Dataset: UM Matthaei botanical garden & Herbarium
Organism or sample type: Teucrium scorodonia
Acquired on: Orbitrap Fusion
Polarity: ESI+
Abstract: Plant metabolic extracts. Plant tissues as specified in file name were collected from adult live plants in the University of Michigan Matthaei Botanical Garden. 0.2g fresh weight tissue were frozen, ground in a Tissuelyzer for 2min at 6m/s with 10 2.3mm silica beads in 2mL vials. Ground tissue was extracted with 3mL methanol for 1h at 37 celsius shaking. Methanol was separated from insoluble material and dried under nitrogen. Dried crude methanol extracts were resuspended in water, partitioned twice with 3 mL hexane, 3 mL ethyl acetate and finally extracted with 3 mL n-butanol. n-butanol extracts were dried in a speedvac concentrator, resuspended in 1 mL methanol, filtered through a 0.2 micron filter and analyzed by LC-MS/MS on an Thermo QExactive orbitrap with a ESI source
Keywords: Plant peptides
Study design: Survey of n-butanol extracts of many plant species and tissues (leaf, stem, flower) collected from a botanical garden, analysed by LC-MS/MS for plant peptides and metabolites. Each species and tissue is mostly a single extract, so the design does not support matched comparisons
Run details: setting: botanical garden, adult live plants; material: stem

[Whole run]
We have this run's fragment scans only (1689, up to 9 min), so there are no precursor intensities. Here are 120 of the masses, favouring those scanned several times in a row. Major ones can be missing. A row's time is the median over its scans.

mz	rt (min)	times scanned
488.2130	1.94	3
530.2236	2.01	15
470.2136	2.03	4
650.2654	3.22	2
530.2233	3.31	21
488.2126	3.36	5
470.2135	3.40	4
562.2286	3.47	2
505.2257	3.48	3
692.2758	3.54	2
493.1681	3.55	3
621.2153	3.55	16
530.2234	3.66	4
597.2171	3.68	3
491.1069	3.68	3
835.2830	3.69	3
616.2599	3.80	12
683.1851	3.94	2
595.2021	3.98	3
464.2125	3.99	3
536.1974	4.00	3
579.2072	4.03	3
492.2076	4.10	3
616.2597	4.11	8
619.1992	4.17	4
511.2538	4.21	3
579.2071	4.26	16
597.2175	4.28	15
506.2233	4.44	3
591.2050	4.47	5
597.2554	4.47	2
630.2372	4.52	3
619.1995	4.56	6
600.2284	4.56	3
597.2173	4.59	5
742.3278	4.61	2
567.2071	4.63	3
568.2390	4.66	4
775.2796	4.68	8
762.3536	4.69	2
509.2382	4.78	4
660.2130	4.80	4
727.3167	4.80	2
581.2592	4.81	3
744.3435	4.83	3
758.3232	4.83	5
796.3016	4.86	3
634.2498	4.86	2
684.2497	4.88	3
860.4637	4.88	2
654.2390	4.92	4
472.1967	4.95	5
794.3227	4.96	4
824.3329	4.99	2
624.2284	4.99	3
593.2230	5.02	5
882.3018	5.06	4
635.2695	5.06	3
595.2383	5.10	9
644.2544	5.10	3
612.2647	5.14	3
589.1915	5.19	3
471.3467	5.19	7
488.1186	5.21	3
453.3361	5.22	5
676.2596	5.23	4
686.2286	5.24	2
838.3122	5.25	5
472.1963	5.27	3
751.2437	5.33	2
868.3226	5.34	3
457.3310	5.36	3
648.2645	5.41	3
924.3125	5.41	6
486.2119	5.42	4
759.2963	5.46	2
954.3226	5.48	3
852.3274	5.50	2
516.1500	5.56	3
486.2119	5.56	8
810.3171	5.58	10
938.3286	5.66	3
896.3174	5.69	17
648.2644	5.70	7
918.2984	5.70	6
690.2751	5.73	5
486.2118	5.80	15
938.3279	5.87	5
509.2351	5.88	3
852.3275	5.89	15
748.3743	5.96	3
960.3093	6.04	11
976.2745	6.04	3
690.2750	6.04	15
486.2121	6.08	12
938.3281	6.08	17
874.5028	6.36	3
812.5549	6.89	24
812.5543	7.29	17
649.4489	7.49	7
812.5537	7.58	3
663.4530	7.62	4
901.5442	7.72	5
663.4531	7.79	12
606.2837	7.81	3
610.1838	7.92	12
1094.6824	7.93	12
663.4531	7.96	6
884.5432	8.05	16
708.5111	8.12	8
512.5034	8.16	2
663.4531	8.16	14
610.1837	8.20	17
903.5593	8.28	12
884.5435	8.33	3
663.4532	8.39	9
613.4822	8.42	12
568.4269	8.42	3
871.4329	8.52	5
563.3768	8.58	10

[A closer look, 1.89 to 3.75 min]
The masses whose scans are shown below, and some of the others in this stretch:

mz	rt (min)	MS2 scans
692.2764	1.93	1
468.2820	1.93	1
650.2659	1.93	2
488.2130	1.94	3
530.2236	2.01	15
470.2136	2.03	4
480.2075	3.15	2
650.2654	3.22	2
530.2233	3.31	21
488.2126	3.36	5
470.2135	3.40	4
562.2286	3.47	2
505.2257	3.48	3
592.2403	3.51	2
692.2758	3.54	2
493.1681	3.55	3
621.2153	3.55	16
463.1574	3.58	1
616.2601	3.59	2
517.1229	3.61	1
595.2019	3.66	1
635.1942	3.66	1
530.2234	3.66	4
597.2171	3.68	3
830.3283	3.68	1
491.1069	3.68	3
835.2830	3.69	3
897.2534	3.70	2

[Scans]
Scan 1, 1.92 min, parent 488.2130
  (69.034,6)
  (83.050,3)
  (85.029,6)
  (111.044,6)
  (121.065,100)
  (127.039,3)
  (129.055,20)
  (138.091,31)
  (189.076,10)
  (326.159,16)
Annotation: Ion C22H34NO11+, likely [M+H]+ of C22H33NO11; structure open. Estimated probability 0.98.

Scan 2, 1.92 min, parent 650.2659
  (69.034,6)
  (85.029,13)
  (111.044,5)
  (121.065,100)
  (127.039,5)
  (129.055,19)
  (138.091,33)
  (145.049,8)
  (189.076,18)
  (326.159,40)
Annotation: Composition C28H44NO16+; not identified further. Estimated probability 0.99.

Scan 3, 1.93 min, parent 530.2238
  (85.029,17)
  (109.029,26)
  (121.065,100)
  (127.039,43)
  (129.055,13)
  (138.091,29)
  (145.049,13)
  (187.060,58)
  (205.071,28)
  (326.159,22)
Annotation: Assigned product ions: 187.060 C8H11O5+, 127.039 C6H7O3+, 121.065 C8H9O+. Ion C24H36NO12+, likely [M+H]+ of C24H35NO12; structure open. Estimated probability 0.91.

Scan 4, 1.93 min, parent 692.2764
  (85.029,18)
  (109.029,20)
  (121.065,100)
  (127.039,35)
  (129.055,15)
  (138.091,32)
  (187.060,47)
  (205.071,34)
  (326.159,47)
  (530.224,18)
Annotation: Composition C30H46NO17+; not identified further. Estimated probability 0.99.

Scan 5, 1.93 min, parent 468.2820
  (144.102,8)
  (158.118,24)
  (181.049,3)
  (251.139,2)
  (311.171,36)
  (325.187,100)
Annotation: No confident match or formula.

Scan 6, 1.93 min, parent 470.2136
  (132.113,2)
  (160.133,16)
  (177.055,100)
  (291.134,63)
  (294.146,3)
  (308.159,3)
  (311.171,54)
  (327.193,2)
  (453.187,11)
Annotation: Peaks explained: 311.171 C13H27O8+, 291.134 C15H19N2O4+, 177.055 C10H9O3+, 160.133 C8H18NO2+. Composition C21H32N3O9+; not identified further. Estimated probability 0.91.
Ranked candidates for C21H28N2O9 [M+NH4]+:
- COc1cc(C=CC(=O)NC2CCCNC2=O)ccc1OC1OC(CO)C(O)C(O)C1O (in silico) 0.13
- other 0.87

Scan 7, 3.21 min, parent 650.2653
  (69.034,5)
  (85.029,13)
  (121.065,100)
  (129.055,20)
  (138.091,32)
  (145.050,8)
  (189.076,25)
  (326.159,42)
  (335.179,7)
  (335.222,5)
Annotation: Assigned product ions: 326.159 C16H24NO6+, 189.076 C8H13O5+, 138.091 C8H12NO+, 121.065 C8H9O+. Composition C28H44NO16+; not identified further. Estimated probability 0.99. Likely class: Organooxygen compounds.

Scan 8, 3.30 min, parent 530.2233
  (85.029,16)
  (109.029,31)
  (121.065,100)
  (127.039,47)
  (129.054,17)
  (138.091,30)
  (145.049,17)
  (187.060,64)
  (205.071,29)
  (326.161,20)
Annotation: Fragments: 187.060 C8H11O5+, 127.039 C6H7O3+, 121.065 C8H9O+. Ion C24H36NO12+, likely [M+H]+ of C24H35NO12; structure open. Estimated probability 0.91.

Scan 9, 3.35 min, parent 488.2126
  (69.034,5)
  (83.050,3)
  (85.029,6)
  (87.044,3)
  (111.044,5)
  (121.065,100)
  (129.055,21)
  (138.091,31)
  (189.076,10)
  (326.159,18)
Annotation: Assigned ions: 326.159 C16H24NO6+, 189.076 C8H13O5+, 138.091 C8H12NO+, 129.055 C6H9O3+, 121.065 C8H9O+, 85.029 C4H5O2+. Composition C22H34NO11+; not identified further. Estimated probability 0.99.

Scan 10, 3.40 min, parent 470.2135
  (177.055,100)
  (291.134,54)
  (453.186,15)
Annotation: Assigned product ions: 291.134 C15H19N2O4+, 177.055 C10H9O3+. Composition C21H32N3O9+; not identified further. Estimated probability 0.91.
Ranked candidates for C21H28N2O9 [M+NH4]+:
- COc1cc(C=CC(=O)NC2CCCNC2=O)ccc1OC1OC(CO)C(O)C(O)C1O (in silico) 0.13
- other 0.87

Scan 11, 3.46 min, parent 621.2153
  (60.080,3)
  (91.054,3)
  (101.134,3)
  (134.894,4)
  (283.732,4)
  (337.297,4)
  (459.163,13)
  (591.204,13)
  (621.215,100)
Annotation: Peaks explained: 591.204 C27H36NaO13+, 459.163 C22H28NaO9+, 91.054 C7H7+. Composition C28H38NaO14+; not identified further. Estimated probability 0.92.

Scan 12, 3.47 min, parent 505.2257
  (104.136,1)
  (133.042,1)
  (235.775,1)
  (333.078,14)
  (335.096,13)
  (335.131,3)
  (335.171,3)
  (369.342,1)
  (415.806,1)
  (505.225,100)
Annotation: Peaks explained: 335.171 C15H27O8+, 335.131 C12H24NaO9+, 335.096 C11H20NaO10+, 333.078 C11H18NaO10+. Composition C21H38NaO12+; not identified further. Estimated probability 0.97.

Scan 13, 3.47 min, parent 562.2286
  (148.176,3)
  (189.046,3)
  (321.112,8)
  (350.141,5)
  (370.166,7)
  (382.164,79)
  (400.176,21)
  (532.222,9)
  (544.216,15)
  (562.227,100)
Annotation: Peaks explained: 544.216 C28H34NO10+, 400.176 C22H26NO6+, 382.164 C22H24NO5+, 370.166 C21H24NO5+, 350.141 C21H20NO4+, 321.112 C20H17O4+. Ion C28H36NO11+, likely [M+H]+ of C28H35NO11; structure open. Estimated probability 0.89.

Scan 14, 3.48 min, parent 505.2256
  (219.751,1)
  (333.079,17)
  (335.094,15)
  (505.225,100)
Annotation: Composition C21H38NaO12+; not identified further. Estimated probability 0.98.

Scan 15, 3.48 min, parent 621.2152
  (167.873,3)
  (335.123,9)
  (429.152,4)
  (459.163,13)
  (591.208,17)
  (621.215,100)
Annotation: Assigned product ions: 591.208 C27H36NaO13+, 429.152 C21H26NaO8+. Composition C28H38NaO14+; not identified further. Estimated probability 0.97.

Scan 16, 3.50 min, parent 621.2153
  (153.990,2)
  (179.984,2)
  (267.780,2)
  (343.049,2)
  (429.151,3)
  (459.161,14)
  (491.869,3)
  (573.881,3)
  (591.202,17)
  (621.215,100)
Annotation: Ion C28H38NaO14+, likely [M+Na]+ of C28H38O14; structure open. Estimated probability 0.93.
Ranked candidates for C28H38O14 [M+Na]+:
- COc1cc(C2OCC(O)(Cc3cc(OC)c(OC4OC(CO)C(O)C(O)C4O)c(OC)c3)C2CO)cc(OC)c1O (in silico) 0.08
- COc1cc(C2OC(c3cc(OC)c(OC4OC(CO)C(O)C(O)C4O)c(OC)c3)C(CO)C2CO)cc(OC)c1O 0.08
- other 0.84

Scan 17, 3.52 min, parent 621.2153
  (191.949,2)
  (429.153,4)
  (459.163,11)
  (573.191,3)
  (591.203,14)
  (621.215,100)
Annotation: Ion C28H38NaO14+, likely [M+Na]+ of C28H38O14; structure open. Estimated probability 0.96.
Ranked candidates for C28H38O14 [M+Na]+:
- COc1cc(C2OCC(O)(Cc3cc(OC)c(OC4OC(CO)C(O)C(O)C4O)c(OC)c3)C2CO)cc(OC)c1O (in silico) 0.08
- COc1cc(C2OC(c3cc(OC)c(OC4OC(CO)C(O)C(O)C4O)c(OC)c3)C(CO)C2CO)cc(OC)c1O 0.08
- other 0.84

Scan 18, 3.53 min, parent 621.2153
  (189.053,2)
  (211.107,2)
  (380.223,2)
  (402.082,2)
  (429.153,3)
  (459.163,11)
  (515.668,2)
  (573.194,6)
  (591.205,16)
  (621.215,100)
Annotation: Fragments: 591.205 C27H36NaO13+, 573.194 C27H34NaO12+. Ion C28H38NaO14+, likely [M+Na]+ of C28H38O14; structure open. Estimated probability 0.94.
Ranked candidates for C28H38O14 [M+Na]+:
- COc1cc(C2OCC(O)(Cc3cc(OC)c(OC4OC(CO)C(O)C(O)C4O)c(OC)c3)C2CO)cc(OC)c1O (in silico) 0.08
- COc1cc(C2OC(c3cc(OC)c(OC4OC(CO)C(O)C(O)C4O)c(OC)c3)C(CO)C2CO)cc(OC)c1O 0.08
- other 0.84

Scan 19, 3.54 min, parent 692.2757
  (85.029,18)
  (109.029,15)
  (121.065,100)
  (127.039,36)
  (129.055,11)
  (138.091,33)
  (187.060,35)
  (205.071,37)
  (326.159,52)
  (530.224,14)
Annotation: Peaks explained: 326.159 C16H24NO6+, 205.071 C8H13O6+, 127.039 C6H7O3+, 121.065 C8H9O+. Composition C30H46NO17+; not identified further. Estimated probability 0.99.

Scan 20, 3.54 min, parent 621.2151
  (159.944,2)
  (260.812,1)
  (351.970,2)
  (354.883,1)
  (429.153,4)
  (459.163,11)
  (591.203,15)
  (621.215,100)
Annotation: Assigned ions: 591.203 C27H36NaO13+, 459.163 C22H28NaO9+. Ion C28H38NaO14+, likely [M+Na]+ of C28H38O14; structure open. Estimated probability 0.96.
Ranked candidates for C28H38O14 [M+Na]+:
- COc1cc(C2OCC(O)(Cc3cc(OC)c(OC4OC(CO)C(O)C(O)C4O)c(OC)c3)C2CO)cc(OC)c1O (in silico) 0.08
- COc1cc(C2OC(c3cc(OC)c(OC4OC(CO)C(O)C(O)C4O)c(OC)c3)C(CO)C2CO)cc(OC)c1O 0.08
- other 0.84

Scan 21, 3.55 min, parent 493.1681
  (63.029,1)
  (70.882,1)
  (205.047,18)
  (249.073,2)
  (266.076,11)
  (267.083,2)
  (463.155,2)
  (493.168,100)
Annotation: Peaks explained: 267.083 C11H16NaO6+, 249.073 C11H14NaO5+, 205.047 C9H10NaO4+. Ion C22H30NaO11+, likely [M+Na]+ of C22H30O11; structure open. Estimated probability 0.98.
Ranked candidates for C22H30O11 [M+Na]+:
- COc1cc(C(O)C(CO)Oc2c(OC)cc(C(O)C(O)CO)cc2OC)cc(OC)c1O (in silico) 0.18
- other 0.82

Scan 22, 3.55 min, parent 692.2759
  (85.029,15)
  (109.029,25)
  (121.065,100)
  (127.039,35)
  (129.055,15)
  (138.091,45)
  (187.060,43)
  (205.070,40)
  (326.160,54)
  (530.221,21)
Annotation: Assigned product ions: 326.160 C16H24NO6+, 187.060 C8H11O5+, 138.091 C8H12NO+, 121.065 C8H9O+. Composition C30H46NO17+; not identified further. Estimated probability 0.99.

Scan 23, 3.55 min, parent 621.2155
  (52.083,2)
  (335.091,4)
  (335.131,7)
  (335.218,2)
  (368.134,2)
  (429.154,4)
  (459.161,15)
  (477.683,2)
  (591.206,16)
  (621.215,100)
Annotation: Peaks explained: 591.206 C27H36NaO13+, 459.161 C22H28NaO9+, 335.131 C12H24NaO9+. Ion C28H38NaO14+, likely [M+Na]+ of C28H38O14; structure open. Estimated probability 0.94.

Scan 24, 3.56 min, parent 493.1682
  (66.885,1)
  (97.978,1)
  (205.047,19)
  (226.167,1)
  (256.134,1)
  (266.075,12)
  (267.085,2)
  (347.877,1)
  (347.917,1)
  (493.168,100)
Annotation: Ion C22H30NaO11+, likely [M+Na]+ of C22H30O11; structure open. Estimated probability 0.96.
Ranked candidates for C22H30O11 [M+Na]+:
- COc1cc(C(O)C(CO)Oc2c(OC)cc(C(O)C(O)CO)cc2OC)cc(OC)c1O (in silico) 0.18
- other 0.82

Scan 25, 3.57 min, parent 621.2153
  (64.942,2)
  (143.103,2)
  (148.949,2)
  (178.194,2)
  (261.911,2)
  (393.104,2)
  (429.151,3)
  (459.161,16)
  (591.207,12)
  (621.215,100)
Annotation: Peaks explained: 591.207 C27H36NaO13+, 459.161 C22H28NaO9+, 429.151 C21H26NaO8+. Ion C28H38NaO14+, likely [M+Na]+ of C28H38O14; structure open. Estimated probability 0.94.
Ranked candidates for C28H38O14 [M+Na]+:
- COc1cc(C2OCC(O)(Cc3cc(OC)c(OC4OC(CO)C(O)C(O)C4O)c(OC)c3)C2CO)cc(OC)c1O (in silico) 0.08
- COc1cc(C2OC(c3cc(OC)c(OC4OC(CO)C(O)C(O)C4O)c(OC)c3)C(CO)C2CO)cc(OC)c1O 0.08
- other 0.84

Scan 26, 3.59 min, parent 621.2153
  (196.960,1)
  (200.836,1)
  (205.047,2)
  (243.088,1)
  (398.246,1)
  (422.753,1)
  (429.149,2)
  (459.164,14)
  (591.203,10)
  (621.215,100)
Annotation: Ion C28H38NaO14+, likely [M+Na]+ of C28H38O14; structure open. Estimated probability 0.93.
Ranked candidates for C28H38O14 [M+Na]+:
- COc1cc(C2OCC(O)(Cc3cc(OC)c(OC4OC(CO)C(O)C(O)C4O)c(OC)c3)C2CO)cc(OC)c1O (in silico) 0.08
- COc1cc(C2OC(c3cc(OC)c(OC4OC(CO)C(O)C(O)C4O)c(OC)c3)C(CO)C2CO)cc(OC)c1O 0.08
- other 0.84

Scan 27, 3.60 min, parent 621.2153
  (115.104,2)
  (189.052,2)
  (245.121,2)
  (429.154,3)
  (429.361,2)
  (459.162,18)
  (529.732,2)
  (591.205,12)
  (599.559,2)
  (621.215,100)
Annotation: Assigned ions: 591.205 C27H36NaO13+, 459.162 C22H28NaO9+. Ion C28H38NaO14+, likely [M+Na]+ of C28H38O14; structure open. Estimated probability 0.94.
Ranked candidates for C28H38O14 [M+Na]+:
- COc1cc(C2OCC(O)(Cc3cc(OC)c(OC4OC(CO)C(O)C(O)C4O)c(OC)c3)C2CO)cc(OC)c1O (in silico) 0.08
- COc1cc(C2OC(c3cc(OC)c(OC4OC(CO)C(O)C(O)C4O)c(OC)c3)C(CO)C2CO)cc(OC)c1O 0.08
- other 0.84

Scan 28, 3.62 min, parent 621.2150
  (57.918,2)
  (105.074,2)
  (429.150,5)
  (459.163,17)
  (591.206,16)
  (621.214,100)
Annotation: Assigned ions: 591.206 C27H36NaO13+, 459.163 C22H28NaO9+. Ion C28H38NaO14+, likely [M+Na]+ of C28H38O14; structure open. Estimated probability 0.97.
Ranked candidates for C28H38O14 [M+Na]+:
- COc1cc(C2OCC(O)(Cc3cc(OC)c(OC4OC(CO)C(O)C(O)C4O)c(OC)c3)C2CO)cc(OC)c1O (in silico) 0.08
- COc1cc(C2OC(c3cc(OC)c(OC4OC(CO)C(O)C(O)C4O)c(OC)c3)C(CO)C2CO)cc(OC)c1O 0.08
- other 0.84

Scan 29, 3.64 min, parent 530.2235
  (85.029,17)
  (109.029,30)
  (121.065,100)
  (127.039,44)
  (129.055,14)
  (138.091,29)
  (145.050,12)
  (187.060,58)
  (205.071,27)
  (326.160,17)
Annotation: Ion C24H36NO12+, likely [M+H]+ of C24H35NO12; structure open. Estimated probability 0.91.

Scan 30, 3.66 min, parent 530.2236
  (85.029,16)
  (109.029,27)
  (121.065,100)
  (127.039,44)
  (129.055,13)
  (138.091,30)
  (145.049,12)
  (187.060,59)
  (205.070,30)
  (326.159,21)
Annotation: Peaks explained: 187.060 C8H11O5+, 127.039 C6H7O3+, 121.065 C8H9O+. Ion C24H36NO12+, likely [M+H]+ of C24H35NO12; structure open. Estimated probability 0.91.

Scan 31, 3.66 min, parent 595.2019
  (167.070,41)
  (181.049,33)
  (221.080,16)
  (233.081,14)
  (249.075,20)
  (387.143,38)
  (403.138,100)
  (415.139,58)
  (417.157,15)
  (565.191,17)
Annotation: Composition C28H35O14+; not identified further. Estimated probability 1.00. Likely class: Lignan glycosides.

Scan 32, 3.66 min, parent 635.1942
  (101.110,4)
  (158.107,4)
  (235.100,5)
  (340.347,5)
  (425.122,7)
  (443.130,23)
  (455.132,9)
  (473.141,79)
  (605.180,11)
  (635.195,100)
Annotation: Ion C28H36NaO15+, likely [M+Na]+ of C28H36O15; structure open. Estimated probability 0.94.

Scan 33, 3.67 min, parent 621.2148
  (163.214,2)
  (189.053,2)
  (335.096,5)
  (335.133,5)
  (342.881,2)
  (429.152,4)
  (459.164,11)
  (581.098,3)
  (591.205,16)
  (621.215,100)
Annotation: Assigned ions: 591.205 C27H36NaO13+, 429.152 C21H26NaO8+. Ion C28H38NaO14+, likely [M+Na]+ of C28H38O14; structure open. Estimated probability 0.93.

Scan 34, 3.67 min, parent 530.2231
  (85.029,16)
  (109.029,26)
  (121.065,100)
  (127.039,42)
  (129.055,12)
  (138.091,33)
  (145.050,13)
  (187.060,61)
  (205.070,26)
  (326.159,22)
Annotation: Fragments: 187.060 C8H11O5+, 138.091 C8H12NO+, 127.039 C6H7O3+, 121.065 C8H9O+. Composition C24H36NO12+; not identified further. Estimated probability 0.98.

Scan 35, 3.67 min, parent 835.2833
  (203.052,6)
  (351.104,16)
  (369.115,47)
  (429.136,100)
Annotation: Assigned ions: 429.136 C17H26NaO11+, 369.115 C15H22NaO9+, 351.104 C15H20NaO8+. Composition C34H52NaO22+; not identified further. Estimated probability 0.97.

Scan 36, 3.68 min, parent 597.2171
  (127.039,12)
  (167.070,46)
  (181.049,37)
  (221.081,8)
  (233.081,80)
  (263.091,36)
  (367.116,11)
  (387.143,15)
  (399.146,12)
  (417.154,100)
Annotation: Assigned product ions: 417.154 C22H25O8+, 233.081 C13H13O4+. Tentatively COc1cc(C(=O)C2COC(c3cc(OC)c(OC4OC(CO)C(O)C(O)C4O)c(OC)c3)C2CO)cc(OC)c1O or a related isomer (C28H36O14, [M+H]+). Estimated probability 0.50.

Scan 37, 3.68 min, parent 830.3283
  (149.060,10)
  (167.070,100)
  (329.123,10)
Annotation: Composition C34H56NO22+; not identified further. This ion alone may not settle the call. Estimated probability 0.95.

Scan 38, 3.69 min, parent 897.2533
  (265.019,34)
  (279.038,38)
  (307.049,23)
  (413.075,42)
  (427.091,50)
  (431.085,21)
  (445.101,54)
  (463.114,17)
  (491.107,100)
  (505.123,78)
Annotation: Best ion formula, uncertain: C36H49O26+. This ion alone may not settle the call.

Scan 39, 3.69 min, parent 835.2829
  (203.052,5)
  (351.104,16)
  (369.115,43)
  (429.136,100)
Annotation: Assigned ions: 429.136 C17H26NaO11+, 369.115 C15H22NaO9+, 351.104 C15H20NaO8+. Composition C34H52NaO22+; not identified further. Estimated probability 0.97.

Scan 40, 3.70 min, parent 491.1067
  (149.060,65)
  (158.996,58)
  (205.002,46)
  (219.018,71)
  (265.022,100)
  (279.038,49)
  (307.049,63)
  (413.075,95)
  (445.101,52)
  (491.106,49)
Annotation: Reads as metal adduct ion. Estimated probability 0.63.

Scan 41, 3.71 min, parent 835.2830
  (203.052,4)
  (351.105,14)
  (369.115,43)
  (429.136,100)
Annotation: Fragment formulas: 429.136 C17H26NaO11+, 369.115 C15H22NaO9+, 351.105 C15H20NaO8+. Composition C34H52NaO22+; not identified further. Estimated probability 0.97.

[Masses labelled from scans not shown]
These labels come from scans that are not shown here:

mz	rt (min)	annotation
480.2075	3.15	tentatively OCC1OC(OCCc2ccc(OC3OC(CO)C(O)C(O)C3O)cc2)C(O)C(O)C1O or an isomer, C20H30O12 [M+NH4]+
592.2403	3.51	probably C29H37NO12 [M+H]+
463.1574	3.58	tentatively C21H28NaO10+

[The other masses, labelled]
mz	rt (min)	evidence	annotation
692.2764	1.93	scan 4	C30H46NO17+
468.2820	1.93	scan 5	unlabelled
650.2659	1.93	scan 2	C28H44NO16+
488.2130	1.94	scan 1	probably C22H33NO11 [M+H]+
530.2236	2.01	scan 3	probably C24H35NO12 [M+H]+
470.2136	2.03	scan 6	C21H32N3O9+
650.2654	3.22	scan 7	C28H44NO16+
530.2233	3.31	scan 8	probably C24H35NO12 [M+H]+
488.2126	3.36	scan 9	C22H34NO11+
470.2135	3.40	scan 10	C21H32N3O9+
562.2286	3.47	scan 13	probably C28H35NO11 [M+H]+
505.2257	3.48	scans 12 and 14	C21H38NaO12+
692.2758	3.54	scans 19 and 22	C30H46NO17+
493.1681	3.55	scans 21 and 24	probably C22H30O11 [M+Na]+
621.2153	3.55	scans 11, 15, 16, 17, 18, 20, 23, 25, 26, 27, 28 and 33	probably C28H38O14 [M+Na]+
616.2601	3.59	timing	probably [M+NH4]+ of the molecule that gives 621.2153 (C28H38O14)
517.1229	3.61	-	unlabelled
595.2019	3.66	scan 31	C28H35O14+
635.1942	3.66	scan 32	probably C28H36O15 [M+Na]+
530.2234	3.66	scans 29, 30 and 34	probably C24H35NO12 [M+H]+
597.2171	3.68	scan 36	tentatively COc1cc(C(=O)C2COC(c3cc(OC)c(OC4OC(CO)C(O)C(O)C4O)c(OC)c3)C2CO)cc(OC)c1O or an isomer, C28H36O14 [M+H]+
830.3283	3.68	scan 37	probably C34H56NO22+
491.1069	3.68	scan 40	probably a metal adduct ion
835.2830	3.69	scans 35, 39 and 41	C34H52NaO22+
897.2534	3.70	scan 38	tentatively C36H49O26+

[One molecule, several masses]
- At 3.55 min, 2 masses probably come from one molecule, C28H38O14: 621.2153 [M+Na]+ and 616.2601 [M+NH4]+.